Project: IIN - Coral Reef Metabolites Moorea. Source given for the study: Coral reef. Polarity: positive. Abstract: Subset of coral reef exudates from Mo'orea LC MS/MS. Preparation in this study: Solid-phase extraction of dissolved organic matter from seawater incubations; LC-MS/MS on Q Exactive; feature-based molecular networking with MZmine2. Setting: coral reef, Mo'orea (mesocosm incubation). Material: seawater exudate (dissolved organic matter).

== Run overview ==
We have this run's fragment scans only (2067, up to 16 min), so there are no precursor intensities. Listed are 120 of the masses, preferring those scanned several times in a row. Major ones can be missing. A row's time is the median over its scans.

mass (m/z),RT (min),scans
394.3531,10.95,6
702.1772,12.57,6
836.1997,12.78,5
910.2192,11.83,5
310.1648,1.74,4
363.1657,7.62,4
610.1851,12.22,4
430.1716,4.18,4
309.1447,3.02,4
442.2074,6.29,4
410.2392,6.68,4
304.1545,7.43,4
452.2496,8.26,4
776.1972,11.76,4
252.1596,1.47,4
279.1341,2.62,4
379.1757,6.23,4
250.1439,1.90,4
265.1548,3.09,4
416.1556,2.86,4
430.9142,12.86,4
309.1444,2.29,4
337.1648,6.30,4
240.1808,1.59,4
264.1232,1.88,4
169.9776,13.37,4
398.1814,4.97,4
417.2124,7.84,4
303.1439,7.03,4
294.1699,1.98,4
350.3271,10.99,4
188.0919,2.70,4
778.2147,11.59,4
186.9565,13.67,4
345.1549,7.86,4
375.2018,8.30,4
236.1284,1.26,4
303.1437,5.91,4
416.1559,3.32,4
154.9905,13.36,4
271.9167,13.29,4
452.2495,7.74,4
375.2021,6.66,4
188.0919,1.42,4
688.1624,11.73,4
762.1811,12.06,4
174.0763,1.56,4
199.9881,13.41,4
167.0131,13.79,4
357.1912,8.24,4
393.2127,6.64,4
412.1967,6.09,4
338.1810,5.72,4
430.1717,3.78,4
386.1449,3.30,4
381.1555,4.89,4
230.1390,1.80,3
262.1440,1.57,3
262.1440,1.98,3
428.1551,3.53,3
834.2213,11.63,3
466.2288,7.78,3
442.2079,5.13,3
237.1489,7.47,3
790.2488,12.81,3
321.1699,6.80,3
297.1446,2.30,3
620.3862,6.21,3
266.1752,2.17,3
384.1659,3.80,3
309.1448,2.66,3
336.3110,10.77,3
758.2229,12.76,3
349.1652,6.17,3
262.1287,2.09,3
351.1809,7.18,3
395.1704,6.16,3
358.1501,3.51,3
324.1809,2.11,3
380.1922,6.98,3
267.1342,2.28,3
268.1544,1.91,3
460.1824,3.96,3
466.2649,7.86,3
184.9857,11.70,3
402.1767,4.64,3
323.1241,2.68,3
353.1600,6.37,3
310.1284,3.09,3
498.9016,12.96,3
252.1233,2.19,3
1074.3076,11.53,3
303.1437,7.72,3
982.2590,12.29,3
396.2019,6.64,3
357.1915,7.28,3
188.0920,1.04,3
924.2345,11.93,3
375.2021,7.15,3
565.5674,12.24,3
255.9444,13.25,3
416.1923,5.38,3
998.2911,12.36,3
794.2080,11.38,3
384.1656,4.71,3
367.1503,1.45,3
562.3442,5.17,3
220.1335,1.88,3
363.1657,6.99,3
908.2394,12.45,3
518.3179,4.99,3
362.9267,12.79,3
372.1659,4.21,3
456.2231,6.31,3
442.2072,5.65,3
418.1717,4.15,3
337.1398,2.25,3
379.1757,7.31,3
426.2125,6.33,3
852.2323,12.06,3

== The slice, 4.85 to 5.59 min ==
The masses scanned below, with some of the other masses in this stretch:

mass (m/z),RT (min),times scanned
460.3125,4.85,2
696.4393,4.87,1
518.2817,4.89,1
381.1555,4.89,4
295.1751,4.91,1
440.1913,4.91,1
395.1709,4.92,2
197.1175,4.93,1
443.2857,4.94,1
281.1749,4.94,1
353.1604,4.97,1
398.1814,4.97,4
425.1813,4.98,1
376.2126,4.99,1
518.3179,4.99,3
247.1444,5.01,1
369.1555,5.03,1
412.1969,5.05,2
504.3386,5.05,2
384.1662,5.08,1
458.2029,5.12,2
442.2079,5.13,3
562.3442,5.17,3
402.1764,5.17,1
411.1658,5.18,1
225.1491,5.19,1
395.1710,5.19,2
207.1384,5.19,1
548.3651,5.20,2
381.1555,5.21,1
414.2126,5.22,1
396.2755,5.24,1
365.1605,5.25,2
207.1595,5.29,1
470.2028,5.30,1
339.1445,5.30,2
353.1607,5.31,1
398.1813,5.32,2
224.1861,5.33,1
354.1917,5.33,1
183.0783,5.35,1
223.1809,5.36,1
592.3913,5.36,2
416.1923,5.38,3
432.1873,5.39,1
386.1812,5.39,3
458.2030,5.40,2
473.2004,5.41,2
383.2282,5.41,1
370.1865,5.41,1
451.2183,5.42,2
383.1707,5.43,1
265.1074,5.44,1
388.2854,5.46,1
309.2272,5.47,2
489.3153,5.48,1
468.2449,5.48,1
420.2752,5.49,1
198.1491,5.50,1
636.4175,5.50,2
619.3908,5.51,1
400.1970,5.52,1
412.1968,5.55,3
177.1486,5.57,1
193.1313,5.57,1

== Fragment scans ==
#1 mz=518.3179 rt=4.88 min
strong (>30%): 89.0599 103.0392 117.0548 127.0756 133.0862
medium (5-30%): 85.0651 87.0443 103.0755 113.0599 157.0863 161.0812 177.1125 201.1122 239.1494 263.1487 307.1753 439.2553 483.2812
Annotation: Likely formula C22H44O12 ([M+NH4]+, ion C22H48NO12+).
Fragment ions: 85.0651: C5H9O+ | 87.0443: C4H7O2+ | 89.0599: C4H9O2+ | 103.0392: C4H7O3+ | 103.0755: C5H11O2+ | 113.0599: C6H9O2+ | 117.0548: C5H9O3+ | 127.0756: C7H11O2+ | 133.0862: C6H13O3+ | 157.0863: C8H13O3+ | 161.0812: C7H13O4+ | 177.1125: C8H17O4+ | 201.1122: C10H17O4+ | 239.1494: C10H23O6+ | 263.1487: C12H23O6+ | 439.2553: C20H39O10+ | 483.2812: C22H43O11+ loss of H2O + NH3

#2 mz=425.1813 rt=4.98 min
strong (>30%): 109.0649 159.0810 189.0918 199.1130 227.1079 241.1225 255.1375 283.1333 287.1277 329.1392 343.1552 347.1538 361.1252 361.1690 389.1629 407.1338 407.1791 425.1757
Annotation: Best ion formula, uncertain: C21H29O9+.
Fragment ions: 109.0649: C7H9O+ | 159.0810: C11H11O+ | 189.0918: C12H13O2+ | 227.1079: C15H15O2+ | 241.1225: C16H17O2+ | 255.1375: C17H19O2+ | 283.1333: C18H19O3+ | 287.1277: C17H19O4+ | 329.1392: C19H21O5+ | 343.1552: C20H23O5+

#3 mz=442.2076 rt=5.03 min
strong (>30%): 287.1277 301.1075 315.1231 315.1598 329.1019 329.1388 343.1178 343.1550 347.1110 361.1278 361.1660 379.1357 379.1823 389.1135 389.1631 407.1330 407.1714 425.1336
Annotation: The ion is C21H32NO9+.
Fragment ions: 315.1231: C18H19O5+ | 315.1598: C19H23O4+ | 329.1019: C18H17O6+ | 329.1388: C19H21O5+ | 343.1178: C19H19O6+ | 343.1550: C20H23O5+ | 361.1278: C19H21O7+ | 361.1660: C20H25O6+ | 407.1714: C21H27O8+ loss of H2O + NH3

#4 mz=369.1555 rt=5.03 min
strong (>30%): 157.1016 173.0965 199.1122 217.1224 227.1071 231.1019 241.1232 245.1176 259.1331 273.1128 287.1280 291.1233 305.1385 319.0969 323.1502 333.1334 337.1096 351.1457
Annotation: Losses from the precursor: H2O to 351.1457, 2 H2O to 333.1334, CH2O2 to 323.1502, CH2O2 + H2O to 305.1385. Low-mass fragments fit 157.1016 C12H13+.

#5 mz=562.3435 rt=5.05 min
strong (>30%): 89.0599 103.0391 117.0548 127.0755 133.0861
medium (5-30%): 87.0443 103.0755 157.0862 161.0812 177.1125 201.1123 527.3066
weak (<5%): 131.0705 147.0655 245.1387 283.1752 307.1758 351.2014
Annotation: Likely formula C24H48O13 ([M+NH4]+, ion C24H52NO13+). A better scan would help confirm this.
Structure candidates for C24H48O13 [M+NH4]+, most likely first: COC(=O)CCOCCOCCOCCOCCOCCOCCOCCOCCOCCOCCO (0.38) | other (0.62)
Fragment ions: 87.0443: C4H7O2+ | 89.0599: C4H9O2+ | 103.0391: C4H7O3+ | 103.0755: C5H11O2+ | 117.0548: C5H9O3+ | 127.0755: C7H11O2+ | 133.0861: C6H13O3+ | 147.0655: C6H11O4+ | 157.0862: C8H13O3+ | 161.0812: C7H13O4+ | 177.1125: C8H17O4+ | 201.1123: C10H17O4+ | 283.1752: C12H27O7+ | 527.3066: C24H47O12+ loss of H2O + NH3

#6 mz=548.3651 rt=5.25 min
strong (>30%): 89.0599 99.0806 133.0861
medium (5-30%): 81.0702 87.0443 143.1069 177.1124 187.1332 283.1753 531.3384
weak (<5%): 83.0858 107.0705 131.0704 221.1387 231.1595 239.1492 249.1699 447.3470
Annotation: Likely formula C24H50O12 ([M+NH4]+, ion C24H54NO12+). Likely class: Organooxygen compounds.
Fragment ions: 81.0702: C6H9+ | 83.0858: C6H11+ | 87.0443: C4H7O2+ | 89.0599: C4H9O2+ | 99.0806: C6H11O+ | 107.0705: C4H11O3+ | 133.0861: C6H13O3+ | 143.1069: C8H15O2+ | 177.1124: C8H17O4+ | 187.1332: C10H19O3+ | 231.1595: C12H23O4+ | 239.1492: C10H23O6+ | 249.1699: C12H25O5+ | 283.1753: C12H27O7+ | 531.3384: C24H51O12+ loss of NH3

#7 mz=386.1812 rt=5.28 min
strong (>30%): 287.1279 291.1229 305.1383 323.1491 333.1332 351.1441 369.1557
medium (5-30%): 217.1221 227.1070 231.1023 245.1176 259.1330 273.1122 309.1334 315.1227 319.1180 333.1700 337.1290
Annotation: Likely formula C18H24O8 ([M+NH4]+, ion C18H28NO8+).
Fragment ions: 217.1221: C14H17O2+ | 227.1070: C15H15O2+ | 245.1176: C15H17O3+ | 259.1330: C16H19O3+ | 273.1122: C16H17O4+ | 287.1279: C17H19O4+ | 291.1229: C16H19O5+ | 305.1383: C17H21O5+ | 309.1334: C16H21O6+ loss of C2H7NO2 | 315.1227: C18H19O5+ | 319.1180: C17H19O6+ | 323.1491: C17H23O6+ loss of CH5NO2 | 333.1332: C18H21O6+ loss of 2 H2O + NH3 | 337.1290: C17H21O7+ | 351.1441: C18H23O7+ loss of H2O + NH3 | 369.1557: C18H25O8+ loss of NH3

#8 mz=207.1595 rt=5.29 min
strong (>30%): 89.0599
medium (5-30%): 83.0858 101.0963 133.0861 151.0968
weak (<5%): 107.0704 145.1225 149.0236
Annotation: The ion is C10H23O4+. Likely class: Organooxygen compounds.
Fragment ions: 83.0858: C6H11+ | 89.0599: C4H9O2+ | 101.0963: C6H13O+ | 133.0861: C6H13O3+ loss of C4H10O | 151.0968: C6H15O4+ loss of C4H8

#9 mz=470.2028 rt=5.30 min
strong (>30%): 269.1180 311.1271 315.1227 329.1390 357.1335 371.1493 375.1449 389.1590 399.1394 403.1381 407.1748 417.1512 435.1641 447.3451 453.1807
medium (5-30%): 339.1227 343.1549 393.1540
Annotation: Likely formula C22H28O10 ([M+NH4]+, ion C22H32NO10+).
Fragment ions: 311.1271: C19H19O4+ | 329.1390: C19H21O5+ | 339.1227: C20H19O5+ | 343.1549: C20H23O5+ | 357.1335: C20H21O6+ | 371.1493: C21H23O6+ | 375.1449: C20H23O7+ | 389.1590: C21H25O7+ | 393.1540: C20H25O8+ loss of C2H7NO2 | 403.1381: C21H23O8+ | 435.1641: C22H27O9+ loss of H2O + NH3

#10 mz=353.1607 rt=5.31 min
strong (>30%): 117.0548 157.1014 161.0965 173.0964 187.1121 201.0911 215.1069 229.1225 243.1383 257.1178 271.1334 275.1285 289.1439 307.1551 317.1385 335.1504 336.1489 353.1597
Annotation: Likely formula C18H24O7 ([M+H]+, ion C18H25O7+).
Fragment ions: 117.0548: C5H9O3+ | 157.1014: C12H13+ | 161.0965: C11H13O+ | 173.0964: C12H13O+ | 187.1121: C13H15O+ | 201.0911: C13H13O2+ | 215.1069: C14H15O2+ | 229.1225: C15H17O2+ | 243.1383: C16H19O2+ | 257.1178: C16H17O3+ | 271.1334: C17H19O3+ | 275.1285: C16H19O4+ loss of C2H6O3 | 289.1439: C17H21O4+ loss of CH2O2 + H2O | 307.1551: C17H23O5+ loss of CH2O2 | 317.1385: C18H21O5+ loss of 2 H2O | 335.1504: C18H23O6+ loss of H2O | 353.1597: C18H25O7+ (precursor)

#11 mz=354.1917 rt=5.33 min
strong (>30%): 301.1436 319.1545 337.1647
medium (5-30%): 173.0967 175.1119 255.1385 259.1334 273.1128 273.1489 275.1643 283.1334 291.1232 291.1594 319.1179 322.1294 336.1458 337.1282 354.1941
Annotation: The ion is C18H28NO6+.
Fragment ions: 173.0967: C12H13O+ | 175.1119: C12H15O+ | 255.1385: C17H19O2+ | 259.1334: C16H19O3+ | 273.1128: C16H17O4+ | 273.1489: C17H21O3+ | 275.1643: C17H23O3+ loss of CH5NO3 | 283.1334: C18H19O3+ | 291.1232: C16H19O5+ | 291.1594: C17H23O4+ loss of CH5NO2 | 301.1436: C18H21O4+ loss of 2 H2O + NH3 | 319.1545: C18H23O5+ loss of H2O + NH3 | 337.1647: C18H25O6+ loss of NH3 | 354.1941: C18H28NO6+ (precursor)

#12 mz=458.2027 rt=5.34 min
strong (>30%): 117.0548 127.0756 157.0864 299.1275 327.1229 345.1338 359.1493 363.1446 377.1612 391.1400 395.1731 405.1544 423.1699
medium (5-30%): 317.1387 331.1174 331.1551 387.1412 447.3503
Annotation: Likely formula C21H28O10 ([M+NH4]+, ion C21H32NO10+).
Fragment ions: 117.0548: C5H9O3+ | 127.0756: C7H11O2+ | 157.0864: C8H13O3+ | 299.1275: C18H19O4+ | 317.1387: C18H21O5+ | 327.1229: C19H19O5+ | 331.1174: C18H19O6+ | 331.1551: C19H23O5+ | 345.1338: C19H21O6+ | 359.1493: C20H23O6+ | 363.1446: C19H23O7+ | 377.1612: C20H25O7+ | 391.1400: C20H23O8+ | 405.1544: C21H25O8+ loss of 2 H2O + NH3

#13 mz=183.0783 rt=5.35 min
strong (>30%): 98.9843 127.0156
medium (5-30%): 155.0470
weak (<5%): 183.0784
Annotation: C6H15O4P, seen as [M+H]+; assigned to Triethyl phosphate, CCOP(=O)(OCC)OCC. Likely class: Organic phosphoric acids and derivatives.
Structure candidates for C6H15O4P [M+H]+, most likely first: Triethyl phosphate, CCOP(=O)(OCC)OCC (0.98) | other (0.02)
Fragment ions: 98.9843: H4O4P+ loss of C6H12 | 127.0156: C2H8O4P+ loss of C4H8 | 155.0470: C4H12O4P+ loss of C2H4 | 183.0784: C6H16O4P+ (precursor)

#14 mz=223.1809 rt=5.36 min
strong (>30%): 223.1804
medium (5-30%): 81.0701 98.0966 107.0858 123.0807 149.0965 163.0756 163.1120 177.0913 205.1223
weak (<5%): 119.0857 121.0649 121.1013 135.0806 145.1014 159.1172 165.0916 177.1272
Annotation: The ion is C13H23N2O+. Another ion of the same compound would help confirm this.
Fragment ions: 81.0701: C6H9+ | 98.0966: C6H12N+ | 107.0858: C8H11+ | 119.0857: C9H11+ | 121.0649: C8H9O+ | 121.1013: C9H13+ | 123.0807: C8H11O+ | 135.0806: C9H11O+ loss of C4H12N2 | 145.1014: C11H13+ | 149.0965: C10H13O+ loss of C3H10N2 | 159.1172: C12H15+ | 163.1120: C11H15O+ loss of C2H8N2 | 177.1272: C12H17O+ loss of CH6N2 | 223.1804: C13H23N2O+ (precursor)

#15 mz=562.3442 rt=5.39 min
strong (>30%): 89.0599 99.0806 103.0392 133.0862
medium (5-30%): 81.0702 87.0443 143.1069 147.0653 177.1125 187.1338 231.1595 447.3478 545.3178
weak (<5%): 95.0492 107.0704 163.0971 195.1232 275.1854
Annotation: Likely formula C24H48O13 ([M+NH4]+, ion C24H52NO13+).
Fragment ions: 81.0702: C6H9+ | 87.0443: C4H7O2+ | 89.0599: C4H9O2+ | 95.0492: C6H7O+ | 99.0806: C6H11O+ | 103.0392: C4H7O3+ | 107.0704: C4H11O3+ | 133.0862: C6H13O3+ | 143.1069: C8H15O2+ | 147.0653: C6H11O4+ | 163.0971: C7H15O4+ | 177.1125: C8H17O4+ | 187.1338: C10H19O3+ | 195.1232: C8H19O5+ | 231.1595: C12H23O4+ | 275.1854: C14H27O5+ | 545.3178: C24H49O13+ loss of NH3

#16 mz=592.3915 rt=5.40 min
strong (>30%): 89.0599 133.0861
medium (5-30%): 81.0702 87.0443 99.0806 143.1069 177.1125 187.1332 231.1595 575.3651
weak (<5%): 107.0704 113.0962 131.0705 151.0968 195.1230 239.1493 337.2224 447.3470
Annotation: Likely formula C26H54O13 ([M+NH4]+, ion C26H58NO13+). Likely class: Organooxygen compounds.
Fragment ions: 81.0702: C6H9+ | 87.0443: C4H7O2+ | 89.0599: C4H9O2+ | 99.0806: C6H11O+ | 131.0705: C6H11O3+ | 133.0861: C6H13O3+ | 143.1069: C8H15O2+ | 177.1125: C8H17O4+ | 187.1332: C10H19O3+ | 195.1230: C8H19O5+ | 231.1595: C12H23O4+ | 239.1493: C10H23O6+ | 575.3651: C26H55O13+ loss of NH3

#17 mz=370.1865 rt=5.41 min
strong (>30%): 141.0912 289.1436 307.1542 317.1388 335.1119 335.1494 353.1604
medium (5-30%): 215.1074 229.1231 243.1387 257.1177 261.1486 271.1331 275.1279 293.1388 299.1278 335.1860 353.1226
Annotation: Likely formula C18H24O7 ([M+NH4]+, ion C18H28NO7+).
Fragment ions: 141.0912: C8H13O2+ | 229.1231: C15H17O2+ | 243.1387: C16H19O2+ | 257.1177: C16H17O3+ | 261.1486: C16H21O3+ | 271.1331: C17H19O3+ | 275.1279: C16H19O4+ | 289.1436: C17H21O4+ | 293.1388: C16H21O5+ loss of C2H7NO2 | 299.1278: C18H19O4+ | 307.1542: C17H23O5+ loss of CH5NO2 | 317.1388: C18H21O5+ loss of 2 H2O + NH3 | 335.1494: C18H23O6+ loss of H2O + NH3 | 353.1604: C18H25O7+ loss of NH3

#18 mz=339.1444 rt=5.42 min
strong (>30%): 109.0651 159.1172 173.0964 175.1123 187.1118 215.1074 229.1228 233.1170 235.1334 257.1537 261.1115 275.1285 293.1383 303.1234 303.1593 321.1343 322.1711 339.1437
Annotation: The ion is C17H23O7+.
Fragment ions: 109.0651: C7H9O+ | 159.1172: C12H15+ | 173.0964: C12H13O+ | 175.1123: C12H15O+ | 187.1118: C13H15O+ | 215.1074: C14H15O2+ | 229.1228: C15H17O2+ | 233.1170: C14H17O3+ | 235.1334: C14H19O3+ | 261.1115: C15H17O4+ loss of C2H6O3 | 275.1285: C16H19O4+ loss of CH2O2 + H2O | 293.1383: C16H21O5+ loss of CH2O2 | 303.1234: C17H19O5+ loss of 2 H2O | 321.1343: C17H21O6+ loss of H2O | 339.1437: C17H23O7+ (precursor)

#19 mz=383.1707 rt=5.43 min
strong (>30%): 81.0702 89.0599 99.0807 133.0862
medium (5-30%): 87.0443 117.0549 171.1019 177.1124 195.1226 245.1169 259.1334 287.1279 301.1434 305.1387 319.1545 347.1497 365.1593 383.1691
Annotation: Likely formula C19H26O8 ([M+H]+, ion C19H27O8+).
Fragment ions: 81.0702: C6H9+ | 87.0443: C4H7O2+ | 89.0599: C4H9O2+ | 99.0807: C6H11O+ | 117.0549: C5H9O3+ | 133.0862: C6H13O3+ | 171.1019: C9H15O3+ | 177.1124: C8H17O4+ | 195.1226: C8H19O5+ | 245.1169: C15H17O3+ | 259.1334: C16H19O3+ | 287.1279: C17H19O4+ | 301.1434: C18H21O4+ | 305.1387: C17H21O5+ loss of C2H6O3 | 319.1545: C18H23O5+ loss of CH2O2 + H2O | 347.1497: C19H23O6+ loss of 2 H2O | 365.1593: C19H25O7+ loss of H2O | 383.1691: C19H27O8+ (precursor)

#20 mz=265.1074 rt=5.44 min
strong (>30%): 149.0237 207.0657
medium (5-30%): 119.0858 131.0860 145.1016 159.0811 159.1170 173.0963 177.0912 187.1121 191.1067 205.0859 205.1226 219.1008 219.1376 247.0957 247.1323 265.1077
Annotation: The ion is C14H17O5+.
Fragment ions: 119.0858: C9H11+ | 131.0860: C10H11+ | 145.1016: C11H13+ | 149.0237: C8H5O3+ | 159.0811: C11H11O+ | 159.1170: C12H15+ | 173.0963: C12H13O+ loss of C2H4O4 | 177.0912: C11H13O2+ loss of C3H4O3 | 187.1121: C13H15O+ loss of CH2O4 | 191.1067: C12H15O2+ loss of C2H2O3 | 205.0859: C12H13O3+ loss of C2H4O2 | 207.0657: C11H11O4+ loss of C3H6O | 265.1077: C14H17O5+ (precursor)

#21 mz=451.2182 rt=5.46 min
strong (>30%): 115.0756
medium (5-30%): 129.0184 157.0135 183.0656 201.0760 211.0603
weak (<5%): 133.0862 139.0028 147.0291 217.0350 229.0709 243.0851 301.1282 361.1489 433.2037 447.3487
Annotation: Likely formula C20H34O11 ([M+H]+, ion C20H35O11+).
Fragment ions: 115.0756: C6H11O2+ | 129.0184: C5H5O4+ | 157.0135: C6H5O5+ | 183.0656: C9H11O4+ | 201.0760: C9H13O5+ | 211.0603: C10H11O5+ | 229.0709: C10H13O6+ | 301.1282: C14H21O7+

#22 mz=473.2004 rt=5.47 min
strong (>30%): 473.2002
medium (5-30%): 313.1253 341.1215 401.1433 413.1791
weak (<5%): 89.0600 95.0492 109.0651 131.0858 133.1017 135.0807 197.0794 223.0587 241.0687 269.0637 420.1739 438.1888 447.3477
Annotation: Comes out with scan 21, and the two masses fit one molecule, C20H34O11, as [M+H]+ there and [M+Na]+ here. So this ion is probably C20H34NaO11+.
Fragment ions: 89.0600: C4H9O2+ | 95.0492: C6H7O+ | 109.0651: C7H9O+ | 131.0858: C10H11+ | 133.1017: C10H13+ | 135.0807: C9H11O+ | 197.0794: C8H14NaO4+ | 223.0587: C9H12NaO5+ | 241.0687: C9H14NaO6+ | 269.0637: C10H14NaO7+ | 313.1253: C13H22NaO7+ | 341.1215: C14H22NaO8+ | 413.1791: C18H30NaO9+ loss of C2H4O2 | 473.2002: C20H34NaO11+ (precursor)

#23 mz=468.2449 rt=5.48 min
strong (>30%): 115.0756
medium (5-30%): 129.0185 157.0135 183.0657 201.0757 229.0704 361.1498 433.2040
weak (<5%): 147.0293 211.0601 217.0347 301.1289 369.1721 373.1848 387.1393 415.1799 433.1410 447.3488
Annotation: Elutes with scan 21, and the two masses fit one molecule, C20H34O11, as [M+H]+ there and [M+NH4]+ here. So this ion is probably C20H38NO11+.
Fragment ions: 115.0756: C6H11O2+ | 129.0185: C5H5O4+ | 157.0135: C6H5O5+ | 183.0657: C9H11O4+ | 201.0757: C9H13O5+ | 211.0601: C10H11O5+ | 217.0347: C8H9O7+ | 229.0704: C10H13O6+

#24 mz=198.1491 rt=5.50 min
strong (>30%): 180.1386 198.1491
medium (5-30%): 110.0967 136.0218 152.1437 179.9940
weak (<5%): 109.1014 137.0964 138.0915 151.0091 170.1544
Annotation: The ion is C11H20NO2+.
Fragment ions: 109.1014: C8H13+ loss of C3H7NO2 | 110.0967: C7H12N+ loss of C4H8O2 | 138.0915: C8H12NO+ loss of C3H8O | 152.1437: C10H18N+ loss of CH2O2 | 170.1544: C10H20NO+ loss of CO | 180.1386: C11H18NO+ loss of H2O | 198.1491: C11H20NO2+ (precursor)

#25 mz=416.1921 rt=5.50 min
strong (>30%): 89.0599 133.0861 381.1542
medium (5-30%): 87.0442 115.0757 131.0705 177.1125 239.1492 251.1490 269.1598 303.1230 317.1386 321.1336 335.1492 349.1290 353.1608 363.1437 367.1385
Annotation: Likely formula C19H26O9 ([M+NH4]+, ion C19H30NO9+).
Fragment ions: 87.0442: C4H7O2+ | 89.0599: C4H9O2+ | 115.0757: C6H11O2+ | 131.0705: C6H11O3+ | 133.0861: C6H13O3+ | 177.1125: C8H17O4+ | 239.1492: C10H23O6+ | 251.1490: C11H23O6+ | 269.1598: C11H25O7+ | 303.1230: C17H19O5+ | 317.1386: C18H21O5+ | 321.1336: C17H21O6+ | 335.1492: C18H23O6+ | 349.1290: C18H21O7+ | 353.1608: C18H25O7+ loss of CH5NO2 | 363.1437: C19H23O7+ loss of 2 H2O + NH3 | 367.1385: C18H23O8+ | 381.1542: C19H25O8+ loss of H2O + NH3

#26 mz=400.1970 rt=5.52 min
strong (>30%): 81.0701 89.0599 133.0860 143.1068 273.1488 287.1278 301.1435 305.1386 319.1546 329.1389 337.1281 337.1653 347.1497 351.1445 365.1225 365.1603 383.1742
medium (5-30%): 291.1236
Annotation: Likely formula C19H26O8 ([M+NH4]+, ion C19H30NO8+).
Fragment ions: 81.0701: C6H9+ | 89.0599: C4H9O2+ | 133.0860: C6H13O3+ | 143.1068: C8H15O2+ | 273.1488: C17H21O3+ | 287.1278: C17H19O4+ | 291.1236: C16H19O5+ | 301.1435: C18H21O4+ | 305.1386: C17H21O5+ | 319.1546: C18H23O5+ | 329.1389: C19H21O5+ | 337.1281: C17H21O7+ | 337.1653: C18H25O6+ loss of CH5NO2 | 347.1497: C19H23O6+ loss of 2 H2O + NH3 | 351.1445: C18H23O7+ | 365.1603: C19H25O7+ loss of H2O + NH3

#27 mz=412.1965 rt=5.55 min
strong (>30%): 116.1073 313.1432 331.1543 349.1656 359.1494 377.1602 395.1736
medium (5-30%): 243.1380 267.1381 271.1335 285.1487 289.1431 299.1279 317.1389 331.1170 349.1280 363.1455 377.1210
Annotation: The ion is C20H30NO8+.
Fragment ions: 243.1380: C16H19O2+ | 267.1381: C18H19O2+ | 271.1335: C17H19O3+ | 285.1487: C18H21O3+ | 289.1431: C17H21O4+ | 299.1279: C18H19O4+ | 313.1432: C19H21O4+ | 317.1389: C18H21O5+ | 331.1170: C18H19O6+ | 331.1543: C19H23O5+ | 349.1280: C18H21O7+ | 349.1656: C19H25O6+ loss of CH5NO2 | 359.1494: C20H23O6+ loss of 2 H2O + NH3 | 363.1455: C19H23O7+ | 377.1602: C20H25O7+ loss of H2O + NH3

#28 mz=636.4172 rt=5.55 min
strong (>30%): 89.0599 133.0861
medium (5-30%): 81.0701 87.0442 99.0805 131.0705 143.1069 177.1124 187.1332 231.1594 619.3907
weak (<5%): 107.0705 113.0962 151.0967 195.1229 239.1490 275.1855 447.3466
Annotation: Likely formula C28H58O14 ([M+NH4]+, ion C28H62NO14+).
Fragment ions: 81.0701: C6H9+ | 87.0442: C4H7O2+ | 89.0599: C4H9O2+ | 99.0805: C6H11O+ | 113.0962: C7H13O+ | 131.0705: C6H11O3+ | 133.0861: C6H13O3+ | 143.1069: C8H15O2+ | 151.0967: C6H15O4+ | 177.1124: C8H17O4+ | 187.1332: C10H19O3+ | 195.1229: C8H19O5+ | 231.1594: C12H23O4+ | 239.1490: C10H23O6+ | 619.3907: C28H59O14+ loss of NH3

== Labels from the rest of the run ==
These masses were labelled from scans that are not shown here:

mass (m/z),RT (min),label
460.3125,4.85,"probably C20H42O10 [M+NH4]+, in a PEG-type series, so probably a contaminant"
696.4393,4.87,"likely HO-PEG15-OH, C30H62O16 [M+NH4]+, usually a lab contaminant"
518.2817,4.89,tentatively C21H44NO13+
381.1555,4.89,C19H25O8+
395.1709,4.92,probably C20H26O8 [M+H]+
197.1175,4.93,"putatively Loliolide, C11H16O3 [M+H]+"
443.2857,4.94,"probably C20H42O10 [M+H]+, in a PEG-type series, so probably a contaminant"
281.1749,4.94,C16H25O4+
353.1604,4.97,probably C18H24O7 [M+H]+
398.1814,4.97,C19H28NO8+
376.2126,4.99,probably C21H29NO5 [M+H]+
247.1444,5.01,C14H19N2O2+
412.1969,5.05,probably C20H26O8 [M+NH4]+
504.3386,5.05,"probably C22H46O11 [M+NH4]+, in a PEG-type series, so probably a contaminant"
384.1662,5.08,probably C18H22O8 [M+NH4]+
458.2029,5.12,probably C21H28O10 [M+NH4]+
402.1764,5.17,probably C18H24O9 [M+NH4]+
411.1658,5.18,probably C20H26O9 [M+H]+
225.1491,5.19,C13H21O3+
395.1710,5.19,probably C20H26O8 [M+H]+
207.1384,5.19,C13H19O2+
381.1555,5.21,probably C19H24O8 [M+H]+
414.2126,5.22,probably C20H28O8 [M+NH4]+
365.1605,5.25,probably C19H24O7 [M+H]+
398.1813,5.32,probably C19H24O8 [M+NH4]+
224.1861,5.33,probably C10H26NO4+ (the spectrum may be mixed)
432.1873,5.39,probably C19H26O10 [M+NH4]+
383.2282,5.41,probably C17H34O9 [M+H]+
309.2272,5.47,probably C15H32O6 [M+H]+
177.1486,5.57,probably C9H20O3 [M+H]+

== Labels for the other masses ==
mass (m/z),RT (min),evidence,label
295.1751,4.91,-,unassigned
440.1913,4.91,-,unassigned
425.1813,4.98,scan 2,tentatively C21H29O9+
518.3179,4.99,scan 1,"probably C22H44O12 [M+NH4]+, in a PEG-type series, so probably a contaminant"
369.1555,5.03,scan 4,unassigned
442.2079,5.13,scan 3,C21H32NO9+
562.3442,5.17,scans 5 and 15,"probably C24H48O13 [M+NH4]+, in a PEG-type series, so probably a contaminant"
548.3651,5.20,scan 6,"probably C24H50O12 [M+NH4]+, in a PEG-type series, so probably a contaminant"
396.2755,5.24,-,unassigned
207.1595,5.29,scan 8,C10H23O4+
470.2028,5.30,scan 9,probably C22H28O10 [M+NH4]+
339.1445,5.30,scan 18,C17H23O7+
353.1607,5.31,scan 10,probably C18H24O7 [M+H]+
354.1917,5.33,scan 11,C18H28NO6+
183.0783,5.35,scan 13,"Triethyl phosphate, C6H15O4P [M+H]+, usually a lab contaminant"
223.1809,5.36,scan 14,probably C13H23N2O+
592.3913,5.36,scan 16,"probably C26H54O13 [M+NH4]+, in a PEG-type series, so probably a contaminant"
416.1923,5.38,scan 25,probably C19H26O9 [M+NH4]+
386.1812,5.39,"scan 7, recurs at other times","probably C18H24O8 [M+NH4]+ (perhaps background, or a peak's tail)"
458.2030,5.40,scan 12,probably C21H28O10 [M+NH4]+
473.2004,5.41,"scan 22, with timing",probably [M+Na]+ of the molecule that gives 451.2183 (C20H34O11)
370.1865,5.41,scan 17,probably C18H24O7 [M+NH4]+
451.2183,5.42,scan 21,probably C20H34O11 [M+H]+
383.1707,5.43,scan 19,probably C19H26O8 [M+H]+
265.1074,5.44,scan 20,C14H17O5+
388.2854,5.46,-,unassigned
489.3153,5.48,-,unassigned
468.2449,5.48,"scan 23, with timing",probably [M+NH4]+ of the molecule that gives 451.2183 (C20H34O11)
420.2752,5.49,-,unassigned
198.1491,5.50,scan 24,C11H20NO2+
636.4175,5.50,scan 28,"probably C28H58O14 [M+NH4]+, in a PEG-type series, so probably a contaminant"
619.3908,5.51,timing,"probably [M+H]+ of the molecule that gives 636.4175 (C28H58O14), in a PEG-type series, so probably a contaminant"
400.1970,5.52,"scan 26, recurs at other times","probably C19H26O8 [M+NH4]+ (perhaps background, or a peak's tail)"
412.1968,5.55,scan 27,C20H30NO8+
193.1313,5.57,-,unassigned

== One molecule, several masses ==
- At 5.42 min, 3 masses probably come from one molecule, C20H34O11: 451.2183 [M+H]+, 473.2004 [M+Na]+ and 468.2449 [M+NH4]+.
- At 5.50 min, 2 masses probably come from one molecule, C28H58O14, in a PEG-type series, so probably a contaminant: 636.4175 [M+NH4]+ and 619.3908 [M+H]+.